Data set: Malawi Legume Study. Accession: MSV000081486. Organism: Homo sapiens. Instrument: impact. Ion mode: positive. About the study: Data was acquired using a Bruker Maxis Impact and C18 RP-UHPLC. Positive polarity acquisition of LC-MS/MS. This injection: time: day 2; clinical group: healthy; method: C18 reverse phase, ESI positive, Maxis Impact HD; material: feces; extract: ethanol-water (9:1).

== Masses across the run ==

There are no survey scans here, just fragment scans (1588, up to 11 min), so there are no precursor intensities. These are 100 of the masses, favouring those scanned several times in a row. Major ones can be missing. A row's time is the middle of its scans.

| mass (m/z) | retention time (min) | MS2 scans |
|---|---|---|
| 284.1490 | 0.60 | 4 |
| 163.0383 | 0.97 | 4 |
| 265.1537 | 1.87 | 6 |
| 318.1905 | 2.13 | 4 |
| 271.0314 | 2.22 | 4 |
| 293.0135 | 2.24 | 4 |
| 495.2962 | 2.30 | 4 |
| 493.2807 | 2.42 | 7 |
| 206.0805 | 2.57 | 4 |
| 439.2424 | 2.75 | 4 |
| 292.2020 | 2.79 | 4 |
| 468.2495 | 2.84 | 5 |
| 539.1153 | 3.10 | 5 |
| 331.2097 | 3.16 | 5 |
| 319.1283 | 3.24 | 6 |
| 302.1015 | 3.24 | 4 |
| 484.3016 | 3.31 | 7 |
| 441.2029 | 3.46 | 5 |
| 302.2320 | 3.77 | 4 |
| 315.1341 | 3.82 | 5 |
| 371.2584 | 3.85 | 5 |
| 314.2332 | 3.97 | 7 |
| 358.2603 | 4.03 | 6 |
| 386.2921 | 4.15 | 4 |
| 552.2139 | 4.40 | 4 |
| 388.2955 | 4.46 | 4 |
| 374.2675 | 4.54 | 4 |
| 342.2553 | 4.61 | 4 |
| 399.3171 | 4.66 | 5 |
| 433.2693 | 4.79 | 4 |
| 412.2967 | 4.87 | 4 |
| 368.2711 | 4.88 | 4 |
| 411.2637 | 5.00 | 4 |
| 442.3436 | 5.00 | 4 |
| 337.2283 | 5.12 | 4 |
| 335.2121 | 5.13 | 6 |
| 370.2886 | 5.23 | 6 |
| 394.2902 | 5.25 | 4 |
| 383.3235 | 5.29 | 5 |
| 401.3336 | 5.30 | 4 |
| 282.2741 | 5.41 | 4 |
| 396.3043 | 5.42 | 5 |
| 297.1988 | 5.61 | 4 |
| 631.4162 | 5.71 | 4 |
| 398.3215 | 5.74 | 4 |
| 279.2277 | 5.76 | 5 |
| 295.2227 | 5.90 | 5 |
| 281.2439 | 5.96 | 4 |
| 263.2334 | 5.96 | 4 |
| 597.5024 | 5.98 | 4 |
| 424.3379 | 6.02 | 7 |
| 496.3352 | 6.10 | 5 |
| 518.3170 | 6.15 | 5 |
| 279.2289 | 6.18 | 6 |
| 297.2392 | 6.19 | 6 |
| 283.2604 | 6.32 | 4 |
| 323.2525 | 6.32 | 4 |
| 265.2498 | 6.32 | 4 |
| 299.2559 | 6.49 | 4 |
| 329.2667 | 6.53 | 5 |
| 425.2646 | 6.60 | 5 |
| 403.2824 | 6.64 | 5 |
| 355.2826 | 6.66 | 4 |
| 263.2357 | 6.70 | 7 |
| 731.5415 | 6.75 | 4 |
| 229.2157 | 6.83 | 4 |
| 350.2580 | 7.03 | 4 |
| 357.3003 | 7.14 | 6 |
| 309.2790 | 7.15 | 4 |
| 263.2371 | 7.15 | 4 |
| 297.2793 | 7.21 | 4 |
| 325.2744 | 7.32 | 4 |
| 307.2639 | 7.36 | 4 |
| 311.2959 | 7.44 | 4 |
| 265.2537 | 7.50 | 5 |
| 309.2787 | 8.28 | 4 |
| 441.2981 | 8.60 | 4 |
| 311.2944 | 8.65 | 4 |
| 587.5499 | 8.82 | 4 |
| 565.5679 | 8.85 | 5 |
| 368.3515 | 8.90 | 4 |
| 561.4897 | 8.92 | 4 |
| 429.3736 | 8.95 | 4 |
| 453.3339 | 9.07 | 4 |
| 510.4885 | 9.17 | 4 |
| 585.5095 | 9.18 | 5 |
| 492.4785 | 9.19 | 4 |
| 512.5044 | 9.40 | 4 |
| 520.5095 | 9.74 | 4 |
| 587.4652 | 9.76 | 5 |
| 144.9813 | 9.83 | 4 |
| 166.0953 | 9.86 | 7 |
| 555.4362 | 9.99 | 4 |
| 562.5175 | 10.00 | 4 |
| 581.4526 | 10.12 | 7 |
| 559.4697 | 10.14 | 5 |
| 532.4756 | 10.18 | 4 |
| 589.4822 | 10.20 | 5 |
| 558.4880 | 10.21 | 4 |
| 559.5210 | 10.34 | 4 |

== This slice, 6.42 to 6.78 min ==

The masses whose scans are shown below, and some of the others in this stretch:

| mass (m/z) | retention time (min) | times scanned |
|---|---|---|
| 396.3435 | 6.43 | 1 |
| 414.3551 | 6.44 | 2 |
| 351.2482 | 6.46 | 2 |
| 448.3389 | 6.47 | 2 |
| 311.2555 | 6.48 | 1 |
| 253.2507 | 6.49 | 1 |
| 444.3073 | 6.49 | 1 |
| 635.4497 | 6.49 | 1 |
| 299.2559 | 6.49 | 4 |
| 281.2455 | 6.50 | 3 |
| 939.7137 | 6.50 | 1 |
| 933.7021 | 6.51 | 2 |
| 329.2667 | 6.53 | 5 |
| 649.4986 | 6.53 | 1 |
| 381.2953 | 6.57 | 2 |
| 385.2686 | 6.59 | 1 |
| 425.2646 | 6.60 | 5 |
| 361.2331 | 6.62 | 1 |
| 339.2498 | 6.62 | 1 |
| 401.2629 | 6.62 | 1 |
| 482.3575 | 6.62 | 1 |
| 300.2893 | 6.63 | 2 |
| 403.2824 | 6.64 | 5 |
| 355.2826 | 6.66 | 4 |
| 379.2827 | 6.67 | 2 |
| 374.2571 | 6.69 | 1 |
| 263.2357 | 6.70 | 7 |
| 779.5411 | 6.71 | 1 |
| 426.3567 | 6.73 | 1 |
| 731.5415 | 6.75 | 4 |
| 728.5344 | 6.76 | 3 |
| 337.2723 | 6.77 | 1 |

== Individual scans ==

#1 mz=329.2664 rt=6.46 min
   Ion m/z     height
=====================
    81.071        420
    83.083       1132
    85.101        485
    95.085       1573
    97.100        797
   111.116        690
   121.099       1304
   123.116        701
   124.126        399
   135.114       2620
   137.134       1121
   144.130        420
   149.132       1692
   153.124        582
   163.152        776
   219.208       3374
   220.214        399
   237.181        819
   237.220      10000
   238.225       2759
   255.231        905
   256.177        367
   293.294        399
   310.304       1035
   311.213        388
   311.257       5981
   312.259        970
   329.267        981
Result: Composition C19H37O4+; not identified further. A better scan would help confirm this. Confidence 0.94.
Peak assignments: 81.071 C6H9+ | 85.101 C6H13+ | 95.085 C7H11+ | 97.100 C7H13+ | 111.116 C8H15+ | 123.116 C9H15+ | 149.132 C11H17+ | 237.220 C16H29O+ | 255.231 C16H31O2+ | 311.257 C19H35O3+ | 329.267 C19H37O4+ precursor

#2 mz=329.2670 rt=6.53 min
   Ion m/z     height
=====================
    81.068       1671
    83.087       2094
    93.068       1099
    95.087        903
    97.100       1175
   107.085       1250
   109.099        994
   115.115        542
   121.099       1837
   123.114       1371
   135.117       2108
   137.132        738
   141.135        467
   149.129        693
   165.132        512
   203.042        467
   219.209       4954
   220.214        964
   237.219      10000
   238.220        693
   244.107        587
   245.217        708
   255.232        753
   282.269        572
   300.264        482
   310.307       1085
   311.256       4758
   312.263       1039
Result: Composition C19H37O4+; not identified further. A better scan would help confirm this.

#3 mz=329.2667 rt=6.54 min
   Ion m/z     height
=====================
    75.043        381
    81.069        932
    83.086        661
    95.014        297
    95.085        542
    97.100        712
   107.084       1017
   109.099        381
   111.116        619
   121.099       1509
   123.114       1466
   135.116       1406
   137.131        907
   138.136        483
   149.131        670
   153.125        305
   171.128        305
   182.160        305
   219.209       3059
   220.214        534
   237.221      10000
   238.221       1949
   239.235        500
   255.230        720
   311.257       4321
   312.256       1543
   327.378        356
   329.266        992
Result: Likely the lipid MG 16:1 (C19H36O4, [M+H]+). Confidence 0.77.
Peak assignments: 81.069 C6H9+ | 83.086 C6H11+ | 95.085 C7H11+ | 97.100 C7H13+ | 107.084 C8H11+ | 111.116 C8H15+ | 135.116 C10H15+ | 137.131 C10H17+ | 219.209 C16H27+ | 237.221 C16H29O+ | 239.235 C16H31O+ | 255.230 C16H31O2+ | 311.257 C19H35O3+ | 329.266 C19H37O4+ precursor

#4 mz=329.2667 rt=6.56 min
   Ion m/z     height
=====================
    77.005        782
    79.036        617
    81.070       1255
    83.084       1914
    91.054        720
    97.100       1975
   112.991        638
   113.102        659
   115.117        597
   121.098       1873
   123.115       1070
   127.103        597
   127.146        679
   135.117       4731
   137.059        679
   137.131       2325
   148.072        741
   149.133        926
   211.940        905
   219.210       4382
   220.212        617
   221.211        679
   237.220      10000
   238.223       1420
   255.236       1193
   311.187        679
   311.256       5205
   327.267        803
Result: Likely the lipid MG 16:1 (C19H36O4, [M+H]+). Confidence 0.74.
Peak assignments: 81.070 C6H9+ | 91.054 C7H7+ | 97.100 C7H13+ | 135.117 C10H15+ | 137.059 C8H9O2+ | 149.133 C11H17+ | 219.210 C16H27+ | 237.220 C16H29O+ | 311.256 C19H35O3+

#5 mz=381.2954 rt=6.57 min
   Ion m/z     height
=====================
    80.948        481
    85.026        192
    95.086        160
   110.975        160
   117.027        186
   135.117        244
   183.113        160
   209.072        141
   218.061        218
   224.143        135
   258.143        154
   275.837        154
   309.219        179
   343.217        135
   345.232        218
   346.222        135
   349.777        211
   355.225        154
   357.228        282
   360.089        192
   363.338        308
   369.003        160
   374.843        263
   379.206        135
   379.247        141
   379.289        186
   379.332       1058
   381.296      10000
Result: Fragments with one fitting formula: 135.117 C10H15+, 95.086 C7H11+. Formula: undetermined. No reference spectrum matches.

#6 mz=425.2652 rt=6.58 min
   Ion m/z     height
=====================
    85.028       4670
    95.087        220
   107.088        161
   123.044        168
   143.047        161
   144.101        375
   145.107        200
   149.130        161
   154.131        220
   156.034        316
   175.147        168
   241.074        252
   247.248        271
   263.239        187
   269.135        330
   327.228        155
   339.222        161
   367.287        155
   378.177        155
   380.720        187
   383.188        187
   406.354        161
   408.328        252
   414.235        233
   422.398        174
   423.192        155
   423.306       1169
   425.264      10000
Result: Ion formula probably C27H37O4+. A better scan would help confirm this. Confidence 0.75.
Peak assignments: 85.028 C4H5O2+ | 425.264 C27H37O4+ precursor

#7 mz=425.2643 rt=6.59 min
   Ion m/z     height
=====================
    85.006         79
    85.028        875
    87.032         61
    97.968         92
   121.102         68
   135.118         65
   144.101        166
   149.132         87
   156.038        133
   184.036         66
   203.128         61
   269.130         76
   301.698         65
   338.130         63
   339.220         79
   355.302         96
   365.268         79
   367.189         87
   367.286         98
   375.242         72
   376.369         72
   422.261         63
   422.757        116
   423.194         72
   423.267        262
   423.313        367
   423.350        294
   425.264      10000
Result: Ion formula probably C22H37N2O6+. A better scan would help confirm this.

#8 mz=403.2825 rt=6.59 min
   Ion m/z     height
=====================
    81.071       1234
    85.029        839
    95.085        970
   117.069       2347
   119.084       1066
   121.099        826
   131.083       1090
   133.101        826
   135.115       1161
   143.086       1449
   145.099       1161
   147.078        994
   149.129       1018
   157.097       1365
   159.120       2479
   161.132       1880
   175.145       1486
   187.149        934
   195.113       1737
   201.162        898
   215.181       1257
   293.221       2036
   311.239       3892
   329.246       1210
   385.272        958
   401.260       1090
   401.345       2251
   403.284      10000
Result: Ion formula probably C25H39O4+. A better scan would help confirm this.

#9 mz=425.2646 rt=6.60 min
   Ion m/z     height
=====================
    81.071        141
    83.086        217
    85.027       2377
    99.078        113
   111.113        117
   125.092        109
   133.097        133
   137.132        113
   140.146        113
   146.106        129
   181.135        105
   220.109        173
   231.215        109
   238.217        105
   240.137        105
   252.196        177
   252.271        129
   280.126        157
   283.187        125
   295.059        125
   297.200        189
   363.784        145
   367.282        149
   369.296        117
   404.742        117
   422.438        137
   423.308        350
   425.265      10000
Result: Ion formula probably C22H37N2O6+. A better scan would help confirm this. Confidence 0.78.
Peak assignments: 83.086 C6H11+ | 85.027 C4H5O2+ | 133.097 C5H13N2O2+ | 137.132 C10H17+ | 252.196 C15H26NO2+ | 283.187 C11H27N2O6+ | 297.200 C12H29N2O6+ | 425.265 C22H37N2O6+ precursor

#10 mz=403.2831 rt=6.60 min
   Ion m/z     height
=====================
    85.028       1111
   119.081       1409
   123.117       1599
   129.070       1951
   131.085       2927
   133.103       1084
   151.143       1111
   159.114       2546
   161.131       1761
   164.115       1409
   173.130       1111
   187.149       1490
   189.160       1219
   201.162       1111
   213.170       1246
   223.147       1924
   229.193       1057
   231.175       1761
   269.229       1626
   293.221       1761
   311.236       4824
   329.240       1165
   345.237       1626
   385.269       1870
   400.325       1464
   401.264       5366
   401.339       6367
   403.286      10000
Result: Ion formula probably C25H39O4+. Much of the strong signal is not assigned to this ion.

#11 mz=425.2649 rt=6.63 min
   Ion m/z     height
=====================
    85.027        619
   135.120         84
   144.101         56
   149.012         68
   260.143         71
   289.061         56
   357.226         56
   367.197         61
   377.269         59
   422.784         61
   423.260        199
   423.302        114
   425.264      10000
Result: Likely the lipid MG 22:6 (C25H38O4, [M+Na]+). Another ion of the same compound would help confirm this. Confidence 0.71.
Peak assignments: 85.027 C4H5O2+ | 377.269 C23H37O4+ | 425.264 C25H38NaO4+ precursor

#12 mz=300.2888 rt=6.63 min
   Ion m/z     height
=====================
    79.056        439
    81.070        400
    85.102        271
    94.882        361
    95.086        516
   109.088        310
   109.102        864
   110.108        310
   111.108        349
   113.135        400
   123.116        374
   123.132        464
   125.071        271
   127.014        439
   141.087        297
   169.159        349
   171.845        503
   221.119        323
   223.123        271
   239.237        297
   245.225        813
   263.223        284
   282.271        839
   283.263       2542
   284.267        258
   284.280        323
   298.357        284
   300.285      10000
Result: Precursor loses NH3 to 283.263. Fragments with one fitting formula: 95.086 C7H11+, 85.102 C6H13+, 81.070 C6H9+. Formula: undetermined. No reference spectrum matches.

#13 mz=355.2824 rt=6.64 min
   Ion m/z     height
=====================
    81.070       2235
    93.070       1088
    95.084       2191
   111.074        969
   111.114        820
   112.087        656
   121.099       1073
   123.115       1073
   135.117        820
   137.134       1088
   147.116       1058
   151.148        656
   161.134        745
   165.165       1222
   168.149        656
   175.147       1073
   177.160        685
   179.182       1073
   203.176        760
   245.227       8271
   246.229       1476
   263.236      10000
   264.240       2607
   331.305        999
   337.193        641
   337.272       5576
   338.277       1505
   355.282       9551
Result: A weak lead: MG 18:2, C21H38O4, [M+H]+. Confidence 0.57.
Peak assignments: 81.070 C6H9+ | 93.070 C7H9+ | 135.117 C10H15+ | 147.116 C11H15+ | 151.148 C11H19+ | 175.147 C13H19+ | 245.227 C18H29+ | 263.236 C18H31O+ | 337.272 C21H37O3+ | 355.282 C21H39O4+ precursor

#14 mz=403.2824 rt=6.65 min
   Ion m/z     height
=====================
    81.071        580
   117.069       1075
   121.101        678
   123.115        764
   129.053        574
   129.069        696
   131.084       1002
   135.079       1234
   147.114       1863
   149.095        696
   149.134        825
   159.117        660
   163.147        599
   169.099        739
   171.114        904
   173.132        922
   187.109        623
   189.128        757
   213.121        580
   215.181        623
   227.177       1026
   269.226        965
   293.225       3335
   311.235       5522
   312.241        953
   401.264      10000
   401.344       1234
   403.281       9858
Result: Elutes with scan 11, and the two masses fit one molecule, C25H38O4, as [M+Na]+ there and [M+H]+ here. The ion is then C25H39O4+.

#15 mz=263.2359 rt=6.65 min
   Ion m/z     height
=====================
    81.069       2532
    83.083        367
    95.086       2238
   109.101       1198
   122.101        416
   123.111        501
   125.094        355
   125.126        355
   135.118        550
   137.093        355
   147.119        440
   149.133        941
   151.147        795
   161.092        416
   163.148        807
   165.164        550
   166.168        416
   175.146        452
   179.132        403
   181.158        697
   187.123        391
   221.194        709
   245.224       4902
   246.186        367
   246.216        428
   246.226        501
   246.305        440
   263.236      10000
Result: Composition C18H31O+; not identified further. A better scan would help confirm this.

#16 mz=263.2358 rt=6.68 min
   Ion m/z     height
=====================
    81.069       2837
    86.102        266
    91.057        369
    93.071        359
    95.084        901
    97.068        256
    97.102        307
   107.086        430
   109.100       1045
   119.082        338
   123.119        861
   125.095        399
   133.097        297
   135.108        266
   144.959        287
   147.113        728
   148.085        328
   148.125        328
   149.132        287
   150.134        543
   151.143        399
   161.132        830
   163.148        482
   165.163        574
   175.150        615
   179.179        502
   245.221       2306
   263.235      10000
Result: Composition C18H31O+; not identified further. A better scan would help confirm this.

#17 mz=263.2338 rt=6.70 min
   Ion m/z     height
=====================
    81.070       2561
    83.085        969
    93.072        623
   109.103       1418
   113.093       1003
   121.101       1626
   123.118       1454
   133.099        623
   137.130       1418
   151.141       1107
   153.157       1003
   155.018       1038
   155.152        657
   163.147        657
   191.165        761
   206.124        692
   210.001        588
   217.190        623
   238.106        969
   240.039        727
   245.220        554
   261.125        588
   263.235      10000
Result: Fragments with one fitting formula: 163.147 C12H19+, 83.085 C6H11+. Formula: undetermined. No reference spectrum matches.

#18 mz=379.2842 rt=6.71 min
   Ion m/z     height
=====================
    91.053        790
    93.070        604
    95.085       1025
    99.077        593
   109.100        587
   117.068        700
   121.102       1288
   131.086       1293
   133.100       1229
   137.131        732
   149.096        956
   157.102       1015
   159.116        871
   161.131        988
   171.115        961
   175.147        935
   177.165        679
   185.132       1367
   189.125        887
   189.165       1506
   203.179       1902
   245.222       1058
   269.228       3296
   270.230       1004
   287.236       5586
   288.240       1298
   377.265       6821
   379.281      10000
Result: Composition C23H39O4+; not identified further.

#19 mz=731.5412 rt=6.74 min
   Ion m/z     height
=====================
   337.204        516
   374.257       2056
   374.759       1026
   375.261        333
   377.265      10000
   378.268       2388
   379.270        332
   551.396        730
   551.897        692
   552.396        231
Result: Composition C42H76NaO8+; not identified further. A better scan would help confirm this. Confidence 0.92.
Peak assignments: 551.396 C32H55O7+

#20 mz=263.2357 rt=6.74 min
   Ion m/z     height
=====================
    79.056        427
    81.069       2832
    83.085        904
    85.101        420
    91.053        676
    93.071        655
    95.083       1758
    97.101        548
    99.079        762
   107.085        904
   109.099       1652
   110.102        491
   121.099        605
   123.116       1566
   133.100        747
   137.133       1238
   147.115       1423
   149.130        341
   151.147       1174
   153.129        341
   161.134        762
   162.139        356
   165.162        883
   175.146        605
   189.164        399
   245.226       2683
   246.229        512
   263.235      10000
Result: C18H31O+; most likely C18H32O2 as [M+H-H2O]+. No structure assigned. Confidence 0.80. Likely class: Fatty Acyls.
Peak assignments: 81.069 C6H9+ | 83.085 C6H11+ | 85.101 C6H13+ | 91.053 C7H7+ | 97.101 C7H13+ | 99.079 C6H11O+ | 107.085 C8H11+ | 123.116 C9H15+ | 133.100 C10H13+ | 137.133 C10H17+ | 151.147 C11H19+ | 165.162 C12H21+ | 189.164 C14H21+ | 245.226 C18H29+ | 263.235 C18H31O+ precursor

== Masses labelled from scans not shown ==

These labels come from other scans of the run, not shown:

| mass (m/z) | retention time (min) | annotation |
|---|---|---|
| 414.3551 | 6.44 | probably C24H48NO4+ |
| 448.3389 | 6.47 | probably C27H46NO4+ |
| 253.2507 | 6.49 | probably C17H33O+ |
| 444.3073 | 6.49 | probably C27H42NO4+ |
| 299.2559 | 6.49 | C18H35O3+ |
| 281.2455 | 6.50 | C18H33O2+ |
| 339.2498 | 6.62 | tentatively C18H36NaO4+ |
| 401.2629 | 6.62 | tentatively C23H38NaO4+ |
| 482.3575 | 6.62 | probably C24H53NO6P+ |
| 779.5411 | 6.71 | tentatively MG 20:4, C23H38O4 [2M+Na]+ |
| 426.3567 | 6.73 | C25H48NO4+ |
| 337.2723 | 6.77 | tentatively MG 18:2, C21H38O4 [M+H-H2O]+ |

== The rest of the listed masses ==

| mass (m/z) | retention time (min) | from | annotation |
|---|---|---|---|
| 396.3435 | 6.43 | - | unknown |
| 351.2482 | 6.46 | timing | probably [M+Na]+ of the molecule that gives 329.2667 (likely MG 16:1) |
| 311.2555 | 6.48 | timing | probably [M+H-H2O]+ of the molecule that gives 329.2667 (likely MG 16:1) |
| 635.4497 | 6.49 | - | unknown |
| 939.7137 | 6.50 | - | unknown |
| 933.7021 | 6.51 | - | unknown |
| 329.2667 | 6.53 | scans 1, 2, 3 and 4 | likely MG 16:1, C19H36O4 [M+H]+ |
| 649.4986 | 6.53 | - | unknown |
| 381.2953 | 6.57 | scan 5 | unknown |
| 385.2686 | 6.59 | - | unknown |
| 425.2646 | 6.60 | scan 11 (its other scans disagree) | likely MG 22:6, C25H38O4 [M+Na]+ |
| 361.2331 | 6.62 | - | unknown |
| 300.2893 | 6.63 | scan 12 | unknown |
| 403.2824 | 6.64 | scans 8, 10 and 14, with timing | probably [M+H]+ of the molecule that gives 425.2646 (likely MG 22:6) |
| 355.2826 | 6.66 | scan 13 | tentatively MG 18:2, C21H38O4 [M+H]+ |
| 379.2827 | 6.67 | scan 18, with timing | probably [M+H]+ of the molecule that gives 779.5411 (tentatively MG 20:4) |
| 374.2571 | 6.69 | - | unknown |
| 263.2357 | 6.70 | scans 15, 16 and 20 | probably C18H32O2 [M+H-H2O]+ |
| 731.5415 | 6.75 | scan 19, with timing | probably [2M+Na]+ of the molecule that gives 337.2723 (tentatively MG 18:2) |
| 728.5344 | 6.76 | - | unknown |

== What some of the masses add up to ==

- At 6.53 min, 3 masses probably come from one molecule, likely MG 16:1 (C19H36O4): 329.2667 [M+H]+, 351.2482 [M+Na]+ and 311.2555 [M+H-H2O]+.
- At 6.60 min, 2 masses probably come from one molecule, likely MG 22:6 (C25H38O4): 425.2646 [M+Na]+ and 403.2824 [M+H]+.
- At 6.71 min, 2 masses probably come from one molecule, tentatively MG 20:4 (C23H38O4): 779.5411 [2M+Na]+ and 379.2827 [M+H]+.
- At 6.77 min, 2 masses probably come from one molecule, tentatively MG 18:2 (C21H38O4): 337.2723 [M+H-H2O]+ and 731.5415 [2M+Na]+.